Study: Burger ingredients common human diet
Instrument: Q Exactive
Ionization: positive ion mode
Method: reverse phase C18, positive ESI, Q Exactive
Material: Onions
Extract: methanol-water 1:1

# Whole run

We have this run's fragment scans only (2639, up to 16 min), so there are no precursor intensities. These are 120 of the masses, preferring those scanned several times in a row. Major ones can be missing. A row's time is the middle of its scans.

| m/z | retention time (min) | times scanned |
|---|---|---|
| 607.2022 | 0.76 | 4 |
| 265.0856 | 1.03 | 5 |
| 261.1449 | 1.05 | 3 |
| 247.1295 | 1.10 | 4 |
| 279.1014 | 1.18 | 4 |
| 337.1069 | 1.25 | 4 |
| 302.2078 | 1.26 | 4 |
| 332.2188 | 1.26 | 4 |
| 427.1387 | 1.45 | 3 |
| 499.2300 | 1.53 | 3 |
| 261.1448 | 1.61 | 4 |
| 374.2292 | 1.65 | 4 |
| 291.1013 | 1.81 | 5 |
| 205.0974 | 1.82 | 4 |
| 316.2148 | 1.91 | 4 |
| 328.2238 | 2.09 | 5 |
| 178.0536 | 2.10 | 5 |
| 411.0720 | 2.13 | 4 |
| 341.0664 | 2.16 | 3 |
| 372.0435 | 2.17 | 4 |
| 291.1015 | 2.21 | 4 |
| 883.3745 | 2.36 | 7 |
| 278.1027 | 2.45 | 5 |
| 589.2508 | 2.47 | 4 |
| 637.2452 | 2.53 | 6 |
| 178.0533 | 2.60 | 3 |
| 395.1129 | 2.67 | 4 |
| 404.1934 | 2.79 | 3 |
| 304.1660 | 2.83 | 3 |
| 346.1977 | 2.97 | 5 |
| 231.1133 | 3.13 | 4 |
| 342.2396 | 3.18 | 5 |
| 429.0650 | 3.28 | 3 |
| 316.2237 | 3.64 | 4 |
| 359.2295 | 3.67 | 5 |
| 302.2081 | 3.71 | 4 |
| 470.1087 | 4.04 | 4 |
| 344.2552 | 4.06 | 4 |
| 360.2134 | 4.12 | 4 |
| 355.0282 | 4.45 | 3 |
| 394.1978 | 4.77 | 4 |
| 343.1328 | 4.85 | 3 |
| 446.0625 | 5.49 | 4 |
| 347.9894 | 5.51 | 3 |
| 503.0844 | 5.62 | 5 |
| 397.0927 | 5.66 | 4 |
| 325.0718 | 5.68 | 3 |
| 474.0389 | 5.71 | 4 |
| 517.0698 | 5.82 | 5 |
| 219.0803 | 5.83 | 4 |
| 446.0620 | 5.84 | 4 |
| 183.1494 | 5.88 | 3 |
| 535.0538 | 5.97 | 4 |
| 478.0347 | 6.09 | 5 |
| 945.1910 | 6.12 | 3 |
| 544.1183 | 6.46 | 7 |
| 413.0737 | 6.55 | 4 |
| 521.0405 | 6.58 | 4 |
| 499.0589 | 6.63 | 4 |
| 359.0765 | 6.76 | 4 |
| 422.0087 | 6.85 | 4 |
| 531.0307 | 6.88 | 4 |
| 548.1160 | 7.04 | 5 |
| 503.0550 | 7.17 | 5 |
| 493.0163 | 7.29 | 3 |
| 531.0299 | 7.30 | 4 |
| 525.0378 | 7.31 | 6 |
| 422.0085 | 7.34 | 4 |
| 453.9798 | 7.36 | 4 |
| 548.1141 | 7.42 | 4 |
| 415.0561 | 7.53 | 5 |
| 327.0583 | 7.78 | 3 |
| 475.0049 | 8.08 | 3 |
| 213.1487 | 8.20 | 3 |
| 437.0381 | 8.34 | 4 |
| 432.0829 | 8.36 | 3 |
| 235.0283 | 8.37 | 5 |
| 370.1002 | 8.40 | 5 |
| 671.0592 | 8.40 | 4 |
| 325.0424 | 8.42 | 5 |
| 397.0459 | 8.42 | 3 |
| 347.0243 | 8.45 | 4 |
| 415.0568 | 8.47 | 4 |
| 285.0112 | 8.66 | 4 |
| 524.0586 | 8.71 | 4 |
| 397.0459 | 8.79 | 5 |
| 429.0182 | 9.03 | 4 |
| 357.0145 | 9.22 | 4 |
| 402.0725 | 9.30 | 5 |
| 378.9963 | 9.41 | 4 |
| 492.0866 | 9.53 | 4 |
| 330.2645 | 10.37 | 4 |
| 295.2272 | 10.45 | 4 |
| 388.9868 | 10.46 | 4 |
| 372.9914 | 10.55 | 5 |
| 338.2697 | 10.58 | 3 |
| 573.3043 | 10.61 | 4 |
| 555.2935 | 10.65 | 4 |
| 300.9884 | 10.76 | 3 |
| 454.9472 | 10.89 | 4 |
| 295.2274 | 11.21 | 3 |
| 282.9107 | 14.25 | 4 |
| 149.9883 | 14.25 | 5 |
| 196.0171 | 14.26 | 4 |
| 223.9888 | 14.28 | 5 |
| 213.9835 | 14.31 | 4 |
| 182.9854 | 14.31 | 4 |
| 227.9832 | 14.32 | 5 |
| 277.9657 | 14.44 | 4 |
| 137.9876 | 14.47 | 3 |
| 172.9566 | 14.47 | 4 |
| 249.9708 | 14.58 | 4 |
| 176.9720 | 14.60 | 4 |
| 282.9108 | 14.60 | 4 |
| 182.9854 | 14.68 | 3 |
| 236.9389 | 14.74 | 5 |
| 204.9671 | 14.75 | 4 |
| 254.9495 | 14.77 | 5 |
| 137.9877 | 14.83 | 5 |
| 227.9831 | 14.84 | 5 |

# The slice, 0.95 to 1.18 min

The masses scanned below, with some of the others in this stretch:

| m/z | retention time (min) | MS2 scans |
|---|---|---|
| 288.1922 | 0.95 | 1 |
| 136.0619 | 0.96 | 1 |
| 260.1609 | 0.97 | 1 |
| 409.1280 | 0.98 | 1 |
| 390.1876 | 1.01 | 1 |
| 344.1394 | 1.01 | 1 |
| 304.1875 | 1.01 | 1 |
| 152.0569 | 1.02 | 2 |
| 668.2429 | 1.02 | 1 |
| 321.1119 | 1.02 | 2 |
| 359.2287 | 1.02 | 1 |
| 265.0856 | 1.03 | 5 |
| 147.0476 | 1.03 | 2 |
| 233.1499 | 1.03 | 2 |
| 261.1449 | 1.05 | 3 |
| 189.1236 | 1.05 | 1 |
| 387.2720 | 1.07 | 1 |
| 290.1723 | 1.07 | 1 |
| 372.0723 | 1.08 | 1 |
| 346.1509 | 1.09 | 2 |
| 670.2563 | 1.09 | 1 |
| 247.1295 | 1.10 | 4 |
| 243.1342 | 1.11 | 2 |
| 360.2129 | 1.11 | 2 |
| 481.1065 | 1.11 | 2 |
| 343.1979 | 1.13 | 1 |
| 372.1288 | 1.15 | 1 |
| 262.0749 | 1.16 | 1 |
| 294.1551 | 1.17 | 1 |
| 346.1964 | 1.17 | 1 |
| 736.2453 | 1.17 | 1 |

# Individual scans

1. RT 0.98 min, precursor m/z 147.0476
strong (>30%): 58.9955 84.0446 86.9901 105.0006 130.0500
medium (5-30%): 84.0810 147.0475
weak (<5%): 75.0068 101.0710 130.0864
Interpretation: Ion C6H11O2S+, likely [M+H]+ of C6H10O2S; structure open.
Peaks: 147.0475 = precursor; 105.0006 = C3H5O2S+ loss of C3H6; 86.9901 = C3H3OS+ loss of C3H8O; 58.9955 = C2H3S+ loss of C4H8O2
Chance of each structure for C6H10O2S [M+H]+: 3-propan-2-ylsulfanylprop-2-enoic acid, CC(C)SC=CC(=O)O (0.18); 3-propylsulfanylprop-2-enoic acid, CCCSC=CC(=O)O (0.06); other (0.76)

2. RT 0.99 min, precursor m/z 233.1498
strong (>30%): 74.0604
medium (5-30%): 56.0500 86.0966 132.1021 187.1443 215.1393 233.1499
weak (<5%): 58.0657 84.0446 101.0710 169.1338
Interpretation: Ion C10H21N2O4+, likely [M+H]+ of C10H20N2O4; structure open.
Peaks: 233.1499 = precursor; 215.1393 = C10H19N2O3+ loss of H2O; 187.1443 = C9H19N2O2+ loss of CH2O2; 132.1021 = C6H14NO2+; 86.0966 = C5H12N+; 74.0604 = C3H8NO+; 56.0500 = C3H6N+

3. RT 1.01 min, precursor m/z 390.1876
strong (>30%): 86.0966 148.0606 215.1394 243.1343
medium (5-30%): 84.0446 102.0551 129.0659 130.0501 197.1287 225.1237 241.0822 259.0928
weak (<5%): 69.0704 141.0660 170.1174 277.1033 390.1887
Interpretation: Tentatively Leu-Glu-Glu, CC(C)CC(N)C(=O)NC(CCC(=O)O)C(=O)NC(CCC(=O)O)C(=O)O or a related isomer (C16H27N3O8, [M+H]+).
Peaks: 390.1887 = precursor; 259.0928 = C10H15N2O6+; 243.1343 = C11H19N2O4+; 241.0822 = C10H13N2O5+; 225.1237 = C11H17N2O3+; 215.1394 = C10H19N2O3+; 197.1287 = C10H17N2O2+; 148.0606 = C5H10NO4+; 130.0501 = C5H8NO3+; 129.0659 = C5H9N2O2+; 102.0551 = C4H8NO2+; 86.0966 = C5H12N+; 84.0446 = C4H6NO+
Chance of each structure for C16H27N3O8 [M+H]+: Leu-Glu-Glu, CC(C)CC(N)C(=O)NC(CCC(=O)O)C(=O)NC(CCC(=O)O)C(=O)O (0.40); Ile-Glu-Glu, CCC(C)C(N)C(=O)NC(CCC(=O)O)C(=O)NC(CCC(=O)O)C(=O)O (0.06); other (0.54)

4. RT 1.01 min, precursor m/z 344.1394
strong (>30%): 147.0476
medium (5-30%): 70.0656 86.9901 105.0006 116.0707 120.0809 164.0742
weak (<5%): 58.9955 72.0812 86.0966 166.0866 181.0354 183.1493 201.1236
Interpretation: Low-mass fragments fit 120.0809 C8H10N+, 116.0707 C5H10NO2+, 70.0656 C4H8N+.

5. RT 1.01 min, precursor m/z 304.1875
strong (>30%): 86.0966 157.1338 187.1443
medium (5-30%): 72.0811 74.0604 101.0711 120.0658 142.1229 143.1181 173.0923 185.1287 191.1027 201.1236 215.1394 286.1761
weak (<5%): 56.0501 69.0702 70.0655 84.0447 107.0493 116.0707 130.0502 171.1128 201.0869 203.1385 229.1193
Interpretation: Ion C13H26N3O5+, likely [M+H]+ of C13H25N3O5; structure open.
Peaks: 286.1761 = C13H24N3O4+ loss of H2O; 215.1394 = C10H19N2O3+ loss of C3H7NO2; 201.1236 = C9H17N2O3+; 191.1027 = C7H15N2O4+; 187.1443 = C9H19N2O2+; 185.1287 = C9H17N2O2+; 173.0923 = C7H13N2O3+; 171.1128 = C8H15N2O2+; 157.1338 = C8H17N2O+; 143.1181 = C7H15N2O+; 142.1229 = C8H16NO+; 120.0658 = C4H10NO3+; 101.0711 = C4H9N2O+; 86.0966 = C5H12N+; 74.0604 = C3H8NO+; 72.0811 = C4H10N+
Chance of each structure for C13H25N3O5 [M+H]+: Leu-Ala-Thr, CC(C)CC(N)C(=O)NC(C)C(=O)NC(C(=O)O)C(C)O (0.11); other (0.89)

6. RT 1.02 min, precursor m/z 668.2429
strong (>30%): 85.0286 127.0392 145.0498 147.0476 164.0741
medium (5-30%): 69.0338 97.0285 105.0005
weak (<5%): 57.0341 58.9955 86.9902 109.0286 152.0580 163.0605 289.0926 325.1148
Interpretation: Ion C27H42NO18+, likely [M+NH4]+ of C27H38O18; structure open.
Peaks: 163.0605 = C6H11O5+; 145.0498 = C6H9O4+; 127.0392 = C6H7O3+; 97.0285 = C5H5O2+; 85.0286 = C4H5O2+; 69.0338 = C4H5O+

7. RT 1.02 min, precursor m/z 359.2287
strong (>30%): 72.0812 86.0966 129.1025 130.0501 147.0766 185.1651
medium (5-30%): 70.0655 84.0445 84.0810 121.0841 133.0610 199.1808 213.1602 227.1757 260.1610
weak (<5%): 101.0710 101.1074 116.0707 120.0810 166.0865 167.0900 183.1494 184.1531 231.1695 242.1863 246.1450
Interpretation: Ion C16H31N4O5+, likely [M+H]+ of C16H30N4O5; structure open.
Peaks: 260.1610 = C11H22N3O4+ loss of C5H9NO; 246.1450 = C10H20N3O4+; 227.1757 = C12H23N2O2+; 213.1602 = C11H21N2O2+; 199.1808 = C11H23N2O+; 185.1651 = C10H21N2O+; 147.0766 = C5H11N2O3+; 133.0610 = C4H9N2O3+; 130.0501 = C5H8NO3+; 129.1025 = C6H13N2O+; 116.0707 = C5H10NO2+; 101.0710 = C4H9N2O+; 86.0966 = C5H12N+; 84.0810 = C5H10N+; 84.0445 = C4H6NO+; 72.0812 = C4H10N+; 70.0655 = C4H8N+
Chance of each structure for C16H30N4O5 [M+H]+: Val-Leu-Gln, CC(C)CC(NC(=O)C(N)C(C)C)C(=O)NC(CCC(N)=O)C(=O)O (0.21); Val-Ile-Gln, CCC(C)C(NC(=O)C(N)C(C)C)C(=O)NC(CCC(N)=O)C(=O)O (0.12); other (0.67)

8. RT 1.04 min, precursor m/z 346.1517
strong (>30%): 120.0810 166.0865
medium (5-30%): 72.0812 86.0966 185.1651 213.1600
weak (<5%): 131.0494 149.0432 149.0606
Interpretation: Low-mass fragments fit 166.0865 C9H12NO2+, 120.0810 C8H10N+, 86.0966 C5H12N+, 72.0812 C4H10N+. Commonly read as 120.0810 (phenylalanine immonium), 86.0966 (leucine or isoleucine immonium), though other structures fit.

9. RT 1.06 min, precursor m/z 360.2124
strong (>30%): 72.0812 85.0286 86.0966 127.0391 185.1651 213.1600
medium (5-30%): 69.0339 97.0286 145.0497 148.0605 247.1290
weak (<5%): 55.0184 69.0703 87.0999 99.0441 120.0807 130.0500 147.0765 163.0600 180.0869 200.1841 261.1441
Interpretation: Ion C16H30N3O6+, likely [M+H]+ of C16H29N3O6; structure open.
Peaks: 247.1290 = C10H19N2O5+; 213.1600 = C11H21N2O2+; 185.1651 = C10H21N2O+; 148.0605 = C5H10NO4+; 145.0497 = C6H9O4+; 130.0500 = C5H8NO3+; 127.0391 = C6H7O3+; 97.0286 = C5H5O2+; 86.0966 = C5H12N+; 85.0286 = C4H5O2+; 72.0812 = C4H10N+; 69.0339 = C4H5O+
Chance of each structure for C16H29N3O6 [M+H]+: Leu-Val-Glu, CC(C)CC(N)C(=O)NC(C(=O)NC(CCC(=O)O)C(=O)O)C(C)C (0.07); Ile-Val-Glu, CCC(C)C(N)C(=O)NC(C(=O)NC(CCC(=O)O)C(=O)O)C(C)C (0.04); other (0.89)

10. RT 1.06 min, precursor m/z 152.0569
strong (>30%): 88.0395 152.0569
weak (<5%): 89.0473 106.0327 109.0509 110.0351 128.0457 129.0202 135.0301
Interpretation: Composition C5H6N5O+; not identified further.

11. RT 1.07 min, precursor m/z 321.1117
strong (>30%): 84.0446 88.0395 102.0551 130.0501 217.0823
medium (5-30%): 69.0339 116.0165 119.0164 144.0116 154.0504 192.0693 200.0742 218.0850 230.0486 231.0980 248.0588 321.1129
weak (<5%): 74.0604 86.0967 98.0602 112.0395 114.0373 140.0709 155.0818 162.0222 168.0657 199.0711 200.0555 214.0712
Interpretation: Composition C12H21N2O6S+; not identified further.
Peaks: 321.1129 = precursor; 248.0588 = C9H14NO5S+ loss of C3H7NO; 231.0980 = C9H15N2O5+ loss of C3H6OS; 230.0486 = C9H12NO4S+ loss of C3H9NO2; 217.0823 = C8H13N2O5+; 200.0742 = C9H14NO2S+; 192.0693 = C7H14NO3S+; 154.0504 = C7H8NO3+; 144.0116 = C5H6NO2S+; 130.0501 = C5H8NO3+; 119.0164 = C4H7O2S+; 116.0165 = C4H6NOS+; 112.0395 = C5H6NO2+; 102.0551 = C4H8NO2+; 88.0395 = C3H6NO2+; 84.0446 = C4H6NO+; 69.0339 = C4H5O+

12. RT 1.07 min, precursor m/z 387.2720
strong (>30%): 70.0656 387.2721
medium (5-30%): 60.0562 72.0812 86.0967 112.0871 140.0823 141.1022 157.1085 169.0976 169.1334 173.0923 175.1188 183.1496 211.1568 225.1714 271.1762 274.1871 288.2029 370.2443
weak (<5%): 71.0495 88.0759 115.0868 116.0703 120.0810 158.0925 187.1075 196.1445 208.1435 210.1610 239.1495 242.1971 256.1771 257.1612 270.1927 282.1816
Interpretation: Ion C17H35N6O4+, likely [M+H]+ of C17H34N6O4; structure open.
Peaks: 387.2721 = precursor; 370.2443 = C17H32N5O4+ loss of NH3; 288.2029 = C12H26N5O3+ loss of C5H9NO; 282.1816 = C14H24N3O3+; 274.1871 = C11H24N5O3+; 271.1762 = C12H23N4O3+; 270.1927 = C12H24N5O2+; 257.1612 = C11H21N4O3+; 256.1771 = C11H22N5O2+; 242.1971 = C11H24N5O+; 225.1714 = C11H21N4O+; 210.1610 = C11H20N3O+; 183.1496 = C10H19N2O+; 175.1188 = C6H15N4O2+; 173.0923 = C7H13N2O3+; 169.1334 = C9H17N2O+; 169.0976 = C8H13N2O2+; 157.1085 = C6H13N4O+; 141.1022 = C7H13N2O+; 140.0823 = C6H10N3O+; 116.0703 = C5H10NO2+; 115.0868 = C5H11N2O+; 112.0871 = C5H10N3+; 88.0759 = C4H10NO+; 86.0967 = C5H12N+; 72.0812 = C4H10N+; 71.0495 = C4H7O+; 70.0656 = C4H8N+

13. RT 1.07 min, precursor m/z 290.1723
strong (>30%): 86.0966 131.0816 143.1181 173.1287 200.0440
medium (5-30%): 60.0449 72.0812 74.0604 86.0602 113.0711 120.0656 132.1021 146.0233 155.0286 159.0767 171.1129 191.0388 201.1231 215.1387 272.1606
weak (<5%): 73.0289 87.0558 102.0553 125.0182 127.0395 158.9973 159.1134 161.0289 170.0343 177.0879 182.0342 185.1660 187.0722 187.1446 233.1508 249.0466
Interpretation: Ion C12H24N3O5+, likely [M+H]+ of C12H23N3O5; structure open.
Peaks: 272.1606 = C12H22N3O4+ loss of H2O; 215.1387 = C10H19N2O3+ loss of C2H5NO2; 201.1231 = C9H17N2O3+ loss of C3H7NO2; 187.0722 = C7H11N2O4+; 177.0879 = C6H13N2O4+; 173.1287 = C8H17N2O2+; 171.1129 = C8H15N2O2+; 159.1134 = C7H15N2O2+; 159.0767 = C6H11N2O3+; 143.1181 = C7H15N2O+; 132.1021 = C6H14NO2+; 131.0816 = C5H11N2O2+; 120.0656 = C4H10NO3+; 113.0711 = C5H9N2O+; 87.0558 = C3H7N2O+; 86.0966 = C5H12N+; 86.0602 = C4H8NO+; 74.0604 = C3H8NO+; 73.0289 = C3H5O2+; 72.0812 = C4H10N+; 60.0449 = C2H6NO+

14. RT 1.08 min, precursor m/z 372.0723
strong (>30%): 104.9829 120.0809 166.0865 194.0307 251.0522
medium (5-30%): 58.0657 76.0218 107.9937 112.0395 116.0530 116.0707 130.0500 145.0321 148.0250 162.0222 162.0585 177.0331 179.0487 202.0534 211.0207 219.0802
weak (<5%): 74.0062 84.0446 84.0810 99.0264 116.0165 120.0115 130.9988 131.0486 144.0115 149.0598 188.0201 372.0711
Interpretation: Low-mass fragments fit 166.0865 C9H12NO2+, 130.0500 C5H8NO3+, 120.0809 C8H10N+, 116.0707 C5H10NO2+, 112.0395 C5H6NO2+, 58.0657 C3H8N+. Commonly read as 120.0809 (phenylalanine immonium), though other structures fit.

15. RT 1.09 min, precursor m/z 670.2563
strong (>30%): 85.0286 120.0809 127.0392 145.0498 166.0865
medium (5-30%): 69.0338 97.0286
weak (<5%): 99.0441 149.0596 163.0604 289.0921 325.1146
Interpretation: Best ion formula, uncertain: C27H44NO18+. This ion alone may not settle the call.
Peaks: 166.0865 = C9H12NO2+; 163.0604 = C6H11O5+; 145.0498 = C6H9O4+; 127.0392 = C6H7O3+; 120.0809 = C8H10N+; 97.0286 = C5H5O2+; 85.0286 = C4H5O2+; 69.0338 = C4H5O+

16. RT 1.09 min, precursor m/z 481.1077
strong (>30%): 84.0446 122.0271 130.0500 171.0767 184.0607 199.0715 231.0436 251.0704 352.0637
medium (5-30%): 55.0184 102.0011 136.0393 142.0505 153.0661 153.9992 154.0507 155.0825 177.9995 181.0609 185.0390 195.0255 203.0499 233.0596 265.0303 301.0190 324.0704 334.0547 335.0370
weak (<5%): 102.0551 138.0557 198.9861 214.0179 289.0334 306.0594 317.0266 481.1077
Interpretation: Best ion formula, uncertain: C16H25N4O9S2+. A better scan would help confirm this.
Peaks: 481.1077 = precursor; 352.0637 = C11H18N3O6S2+; 335.0370 = C11H15N2O6S2+; 317.0266 = C11H13N2O5S2+; 289.0334 = C6H13N2O9S+; 265.0303 = C7H9N2O9+; 214.0179 = C8H8NO4S+; 199.0715 = C8H11N2O4+; 184.0607 = C8H10NO4+; 181.0609 = C8H9N2O3+; 171.0767 = C7H11N2O3+; 155.0825 = C7H11N2O2+; 154.0507 = C7H8NO3+; 153.0661 = C7H9N2O2+; 142.0505 = C6H8NO3+; 138.0557 = C7H8NO2+; 136.0393 = C7H6NO2+; 130.0500 = C5H8NO3+; 122.0271 = C3H8NO2S+; 102.0011 = C3H4NOS+; 84.0446 = C4H6NO+; 55.0184 = C3H3O+

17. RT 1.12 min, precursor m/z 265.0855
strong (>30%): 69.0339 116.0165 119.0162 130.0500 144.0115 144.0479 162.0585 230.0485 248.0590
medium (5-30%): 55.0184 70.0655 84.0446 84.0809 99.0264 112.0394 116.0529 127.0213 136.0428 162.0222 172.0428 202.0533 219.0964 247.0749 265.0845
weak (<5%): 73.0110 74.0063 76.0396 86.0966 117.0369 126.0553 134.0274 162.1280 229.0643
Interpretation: Composition C9H17N2O5S+; not identified further. Class: Carboxylic acids and derivatives.
Peaks: 265.0845 = precursor; 248.0590 = C9H14NO5S+ loss of NH3; 247.0749 = C9H15N2O4S+ loss of H2O; 230.0485 = C9H12NO4S+ loss of H2O + NH3; 229.0643 = C9H13N2O3S+ loss of 2 H2O; 202.0533 = C8H12NO3S+ loss of CH5NO2; 172.0428 = C7H10NO2S+ loss of C2H7NO3; 162.0585 = C6H12NO2S+; 162.0222 = C5H8NO3S+; 144.0479 = C6H10NOS+; 144.0115 = C5H6NO2S+; 136.0428 = C4H10NO2S+; 130.0500 = C5H8NO3+; 127.0213 = C6H7OS+; 119.0162 = C4H7O2S+; 116.0529 = C5H10NS+; 116.0165 = C4H6NOS+; 112.0394 = C5H6NO2+; 99.0264 = C5H7S+; 86.0966 = C5H12N+; 84.0809 = C5H10N+; 84.0446 = C4H6NO+; 70.0655 = C4H8N+; 69.0339 = C4H5O+; 55.0184 = C3H3O+

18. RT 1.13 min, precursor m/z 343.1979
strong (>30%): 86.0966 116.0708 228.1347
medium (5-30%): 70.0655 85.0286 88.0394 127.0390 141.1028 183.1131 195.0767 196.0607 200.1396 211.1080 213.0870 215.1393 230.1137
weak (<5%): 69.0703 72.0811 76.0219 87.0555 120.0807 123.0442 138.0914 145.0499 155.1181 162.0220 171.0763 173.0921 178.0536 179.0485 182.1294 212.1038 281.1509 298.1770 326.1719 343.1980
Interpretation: Tentatively Leu-Asn-Pro, CC(C)CC(N)C(=O)NC(CC(N)=O)C(=O)N1CCCC1C(=O)O or a related isomer (C15H26N4O5, [M+H]+).
Peaks: 343.1980 = precursor; 326.1719 = C15H24N3O5+ loss of NH3; 230.1137 = C9H16N3O4+; 228.1347 = C10H18N3O3+; 215.1393 = C10H19N2O3+; 213.0870 = C9H13N2O4+; 211.1080 = C10H15N2O3+; 200.1396 = C9H18N3O2+; 196.0607 = C9H10NO4+; 195.0767 = C9H11N2O3+; 183.1131 = C9H15N2O2+; 141.1028 = C7H13N2O+; 127.0390 = C6H7O3+; 123.0442 = C7H7O2+; 116.0708 = C5H10NO2+; 88.0394 = C3H6NO2+; 86.0966 = C5H12N+; 85.0286 = C4H5O2+; 70.0655 = C4H8N+; 69.0703 = C5H9+

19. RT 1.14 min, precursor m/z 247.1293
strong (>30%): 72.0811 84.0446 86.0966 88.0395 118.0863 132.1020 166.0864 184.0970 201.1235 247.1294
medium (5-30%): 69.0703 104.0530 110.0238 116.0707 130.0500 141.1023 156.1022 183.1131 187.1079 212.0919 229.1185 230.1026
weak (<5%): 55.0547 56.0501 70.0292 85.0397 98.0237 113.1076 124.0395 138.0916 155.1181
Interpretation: Ion C10H19N2O5+, likely [M+H]+ of C10H18N2O5; structure open.
Peaks: 247.1294 = precursor; 230.1026 = C10H16NO5+ loss of NH3; 229.1185 = C10H17N2O4+ loss of H2O; 212.0919 = C10H14NO4+ loss of H2O + NH3; 201.1235 = C9H17N2O3+ loss of CH2O2; 187.1079 = C8H15N2O3+ loss of C2H4O2; 184.0970 = C9H14NO3+ loss of CH5NO2; 183.1131 = C9H15N2O2+ loss of CH2O2 + H2O; 166.0864 = C9H12NO2+; 156.1022 = C8H14NO2+ loss of C2H5NO3; 141.1023 = C7H13N2O+; 132.1020 = C6H14NO2+; 130.0500 = C5H8NO3+; 118.0863 = C5H12NO2+; 116.0707 = C5H10NO2+; 113.1076 = C6H13N2+; 110.0238 = C5H4NO2+; 88.0395 = C3H6NO2+; 86.0966 = C5H12N+; 84.0446 = C4H6NO+; 72.0811 = C4H10N+; 69.0703 = C5H9+
Chance of each structure for C10H18N2O5 [M+H]+: gamma-glutamylvaline, CC(C)C(NC(=O)CCC(N)C(=O)O)C(=O)O (0.25); H-glu-val-oh, CC(C)C(NC(=O)C(N)CCC(=O)O)C(=O)O (0.07); Asp-Ile, CCC(C)C(NC(=O)C(N)CC(=O)O)C(=O)O (0.05); 2-amino-5-[[(1S)-1-carboxybutyl]amino]-5-oxopentanoic acid, CCCC(NC(=O)CCC(N)C(=O)O)C(=O)O (0.04); other (0.59)

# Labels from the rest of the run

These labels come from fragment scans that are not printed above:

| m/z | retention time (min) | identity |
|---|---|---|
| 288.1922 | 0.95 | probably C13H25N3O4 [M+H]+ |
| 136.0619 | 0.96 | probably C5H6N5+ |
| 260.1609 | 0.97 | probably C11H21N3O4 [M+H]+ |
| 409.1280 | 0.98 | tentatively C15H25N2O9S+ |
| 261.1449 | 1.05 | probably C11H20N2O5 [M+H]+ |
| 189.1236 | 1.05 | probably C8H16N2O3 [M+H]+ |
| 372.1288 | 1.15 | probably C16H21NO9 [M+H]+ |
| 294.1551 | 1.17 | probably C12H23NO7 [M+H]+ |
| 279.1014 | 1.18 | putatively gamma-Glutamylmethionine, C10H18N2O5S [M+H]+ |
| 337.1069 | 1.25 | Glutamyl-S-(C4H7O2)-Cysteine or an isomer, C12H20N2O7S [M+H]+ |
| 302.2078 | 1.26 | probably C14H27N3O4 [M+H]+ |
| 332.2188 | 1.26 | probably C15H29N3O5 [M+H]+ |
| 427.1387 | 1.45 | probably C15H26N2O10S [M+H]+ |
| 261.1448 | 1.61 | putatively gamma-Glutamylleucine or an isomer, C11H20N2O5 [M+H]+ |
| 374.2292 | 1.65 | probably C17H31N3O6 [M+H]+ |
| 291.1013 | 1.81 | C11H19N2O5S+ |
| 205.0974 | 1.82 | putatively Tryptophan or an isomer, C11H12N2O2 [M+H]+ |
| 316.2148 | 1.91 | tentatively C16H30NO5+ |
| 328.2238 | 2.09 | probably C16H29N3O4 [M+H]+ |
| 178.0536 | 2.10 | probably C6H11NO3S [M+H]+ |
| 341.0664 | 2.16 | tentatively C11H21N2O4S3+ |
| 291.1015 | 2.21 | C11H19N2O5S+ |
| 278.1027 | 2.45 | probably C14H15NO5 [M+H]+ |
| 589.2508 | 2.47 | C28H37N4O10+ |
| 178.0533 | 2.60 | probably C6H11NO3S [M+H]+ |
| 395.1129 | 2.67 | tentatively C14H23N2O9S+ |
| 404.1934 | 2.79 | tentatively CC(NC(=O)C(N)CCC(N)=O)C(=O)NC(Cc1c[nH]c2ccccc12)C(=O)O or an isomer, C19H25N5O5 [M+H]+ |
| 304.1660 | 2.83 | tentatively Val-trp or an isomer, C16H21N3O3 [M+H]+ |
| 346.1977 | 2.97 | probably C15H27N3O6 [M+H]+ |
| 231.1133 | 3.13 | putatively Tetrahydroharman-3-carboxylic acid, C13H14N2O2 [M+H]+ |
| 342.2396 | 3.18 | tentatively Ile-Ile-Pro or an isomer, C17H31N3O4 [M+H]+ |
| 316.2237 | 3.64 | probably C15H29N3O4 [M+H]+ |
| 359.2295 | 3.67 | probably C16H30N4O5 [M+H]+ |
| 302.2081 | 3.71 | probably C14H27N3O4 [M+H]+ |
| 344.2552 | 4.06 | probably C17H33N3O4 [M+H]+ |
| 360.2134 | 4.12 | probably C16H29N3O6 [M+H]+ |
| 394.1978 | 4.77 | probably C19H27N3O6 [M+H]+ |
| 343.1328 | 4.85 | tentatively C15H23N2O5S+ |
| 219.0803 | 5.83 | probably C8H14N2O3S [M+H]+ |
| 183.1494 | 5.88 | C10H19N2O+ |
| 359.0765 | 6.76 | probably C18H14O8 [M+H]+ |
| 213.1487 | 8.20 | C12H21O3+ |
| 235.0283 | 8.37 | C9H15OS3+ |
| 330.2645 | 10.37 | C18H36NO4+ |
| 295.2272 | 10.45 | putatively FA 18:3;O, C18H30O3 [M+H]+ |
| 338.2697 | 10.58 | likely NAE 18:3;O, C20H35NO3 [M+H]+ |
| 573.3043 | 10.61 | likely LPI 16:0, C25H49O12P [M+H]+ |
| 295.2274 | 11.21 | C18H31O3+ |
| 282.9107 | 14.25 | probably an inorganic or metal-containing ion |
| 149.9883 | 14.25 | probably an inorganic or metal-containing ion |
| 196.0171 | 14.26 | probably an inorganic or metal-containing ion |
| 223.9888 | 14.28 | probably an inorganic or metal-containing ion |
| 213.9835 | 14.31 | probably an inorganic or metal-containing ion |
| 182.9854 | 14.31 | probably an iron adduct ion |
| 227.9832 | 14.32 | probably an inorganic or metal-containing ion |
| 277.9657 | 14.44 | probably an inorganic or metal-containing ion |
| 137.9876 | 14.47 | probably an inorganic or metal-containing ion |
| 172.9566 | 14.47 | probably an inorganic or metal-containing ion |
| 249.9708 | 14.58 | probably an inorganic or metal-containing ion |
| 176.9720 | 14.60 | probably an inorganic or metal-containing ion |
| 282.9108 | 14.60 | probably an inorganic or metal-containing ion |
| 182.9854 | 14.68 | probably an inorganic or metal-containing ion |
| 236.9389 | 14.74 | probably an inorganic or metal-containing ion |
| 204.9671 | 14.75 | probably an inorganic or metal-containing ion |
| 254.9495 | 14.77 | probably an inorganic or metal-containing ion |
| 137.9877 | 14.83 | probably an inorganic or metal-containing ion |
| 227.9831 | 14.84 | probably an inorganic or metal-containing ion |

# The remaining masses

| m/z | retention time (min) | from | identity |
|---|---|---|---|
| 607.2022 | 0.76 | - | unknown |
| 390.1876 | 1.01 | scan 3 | tentatively Leu-Glu-Glu or an isomer, C16H27N3O8 [M+H]+ |
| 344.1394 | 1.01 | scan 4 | unknown |
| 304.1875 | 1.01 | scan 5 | probably C13H25N3O5 [M+H]+ |
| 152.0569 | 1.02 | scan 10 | probably C5H6N5O+ |
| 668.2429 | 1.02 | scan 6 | probably C27H38O18 [M+NH4]+ |
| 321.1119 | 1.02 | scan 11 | C12H21N2O6S+ |
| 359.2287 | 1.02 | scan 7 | probably C16H30N4O5 [M+H]+ |
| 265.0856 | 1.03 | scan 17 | C9H17N2O5S+ |
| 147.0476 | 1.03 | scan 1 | probably C6H10O2S [M+H]+ |
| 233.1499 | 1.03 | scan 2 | probably C10H20N2O4 [M+H]+ |
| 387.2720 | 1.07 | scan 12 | probably C17H34N6O4 [M+H]+ |
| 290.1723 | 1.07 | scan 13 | probably C12H23N3O5 [M+H]+ |
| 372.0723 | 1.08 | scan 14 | unknown |
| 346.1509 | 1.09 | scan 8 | unknown |
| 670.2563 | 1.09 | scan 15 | tentatively C27H44NO18+ |
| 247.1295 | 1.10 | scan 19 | probably C10H18N2O5 [M+H]+ |
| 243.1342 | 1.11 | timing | probably [M+H-H2O]+ of the molecule that gives 261.1449 (C11H20N2O5) |
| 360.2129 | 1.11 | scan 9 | probably C16H29N3O6 [M+H]+ |
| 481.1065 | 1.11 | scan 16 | tentatively C16H25N4O9S2+ |
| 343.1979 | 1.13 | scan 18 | tentatively Leu-Asn-Pro or an isomer, C15H26N4O5 [M+H]+ |
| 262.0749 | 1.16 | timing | probably [M+H-NH3]+ of the molecule that gives 279.1014 (putatively gamma-Glutamylmethionine) |
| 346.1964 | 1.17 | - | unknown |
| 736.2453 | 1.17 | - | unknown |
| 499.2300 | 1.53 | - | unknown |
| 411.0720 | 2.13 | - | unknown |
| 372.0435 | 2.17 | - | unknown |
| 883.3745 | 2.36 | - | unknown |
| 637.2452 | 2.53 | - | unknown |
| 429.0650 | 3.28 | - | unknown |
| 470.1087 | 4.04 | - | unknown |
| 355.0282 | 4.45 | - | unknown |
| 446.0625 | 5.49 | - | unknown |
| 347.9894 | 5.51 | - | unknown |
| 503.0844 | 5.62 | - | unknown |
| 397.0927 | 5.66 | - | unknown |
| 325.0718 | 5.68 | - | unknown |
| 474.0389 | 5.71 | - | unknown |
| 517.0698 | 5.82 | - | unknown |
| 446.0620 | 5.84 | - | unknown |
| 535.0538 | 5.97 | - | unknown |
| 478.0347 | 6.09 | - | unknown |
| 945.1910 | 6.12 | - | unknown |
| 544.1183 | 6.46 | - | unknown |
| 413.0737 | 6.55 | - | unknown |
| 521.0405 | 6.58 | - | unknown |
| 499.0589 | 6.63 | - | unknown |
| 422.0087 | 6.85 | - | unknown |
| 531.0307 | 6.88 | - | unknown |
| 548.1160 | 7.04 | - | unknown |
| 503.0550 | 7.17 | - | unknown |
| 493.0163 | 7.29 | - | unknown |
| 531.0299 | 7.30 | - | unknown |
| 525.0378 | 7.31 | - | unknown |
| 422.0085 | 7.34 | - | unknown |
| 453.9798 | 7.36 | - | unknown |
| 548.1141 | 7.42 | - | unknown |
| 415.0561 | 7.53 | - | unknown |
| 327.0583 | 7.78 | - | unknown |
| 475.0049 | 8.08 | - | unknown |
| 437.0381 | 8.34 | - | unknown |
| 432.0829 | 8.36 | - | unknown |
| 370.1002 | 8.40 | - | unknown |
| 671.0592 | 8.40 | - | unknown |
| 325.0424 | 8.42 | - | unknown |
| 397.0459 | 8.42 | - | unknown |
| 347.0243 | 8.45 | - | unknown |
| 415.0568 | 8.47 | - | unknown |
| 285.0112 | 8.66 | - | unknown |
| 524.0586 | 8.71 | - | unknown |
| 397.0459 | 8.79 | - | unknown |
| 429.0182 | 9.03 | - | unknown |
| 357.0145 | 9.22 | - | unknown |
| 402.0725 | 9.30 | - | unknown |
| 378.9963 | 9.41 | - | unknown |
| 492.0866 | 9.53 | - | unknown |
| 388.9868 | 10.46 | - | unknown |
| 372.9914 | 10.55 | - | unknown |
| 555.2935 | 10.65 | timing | probably [M+H-H2O]+ of the molecule that gives 573.3043 (likely LPI 16:0) |
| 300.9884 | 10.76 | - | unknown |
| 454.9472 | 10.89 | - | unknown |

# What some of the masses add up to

- At 1.05 min, 2 masses probably come from one molecule, C11H20N2O5: 261.1449 [M+H]+ and 243.1342 [M+H-H2O]+.
- At 1.18 min, 2 masses probably come from one molecule, putatively gamma-Glutamylmethionine (C10H18N2O5S): 279.1014 [M+H]+ and 262.0749 [M+H-NH3]+.
- At 10.61 min, 2 masses probably come from one molecule, likely LPI 16:0 (C25H49O12P): 573.3043 [M+H]+ and 555.2935 [M+H-H2O]+.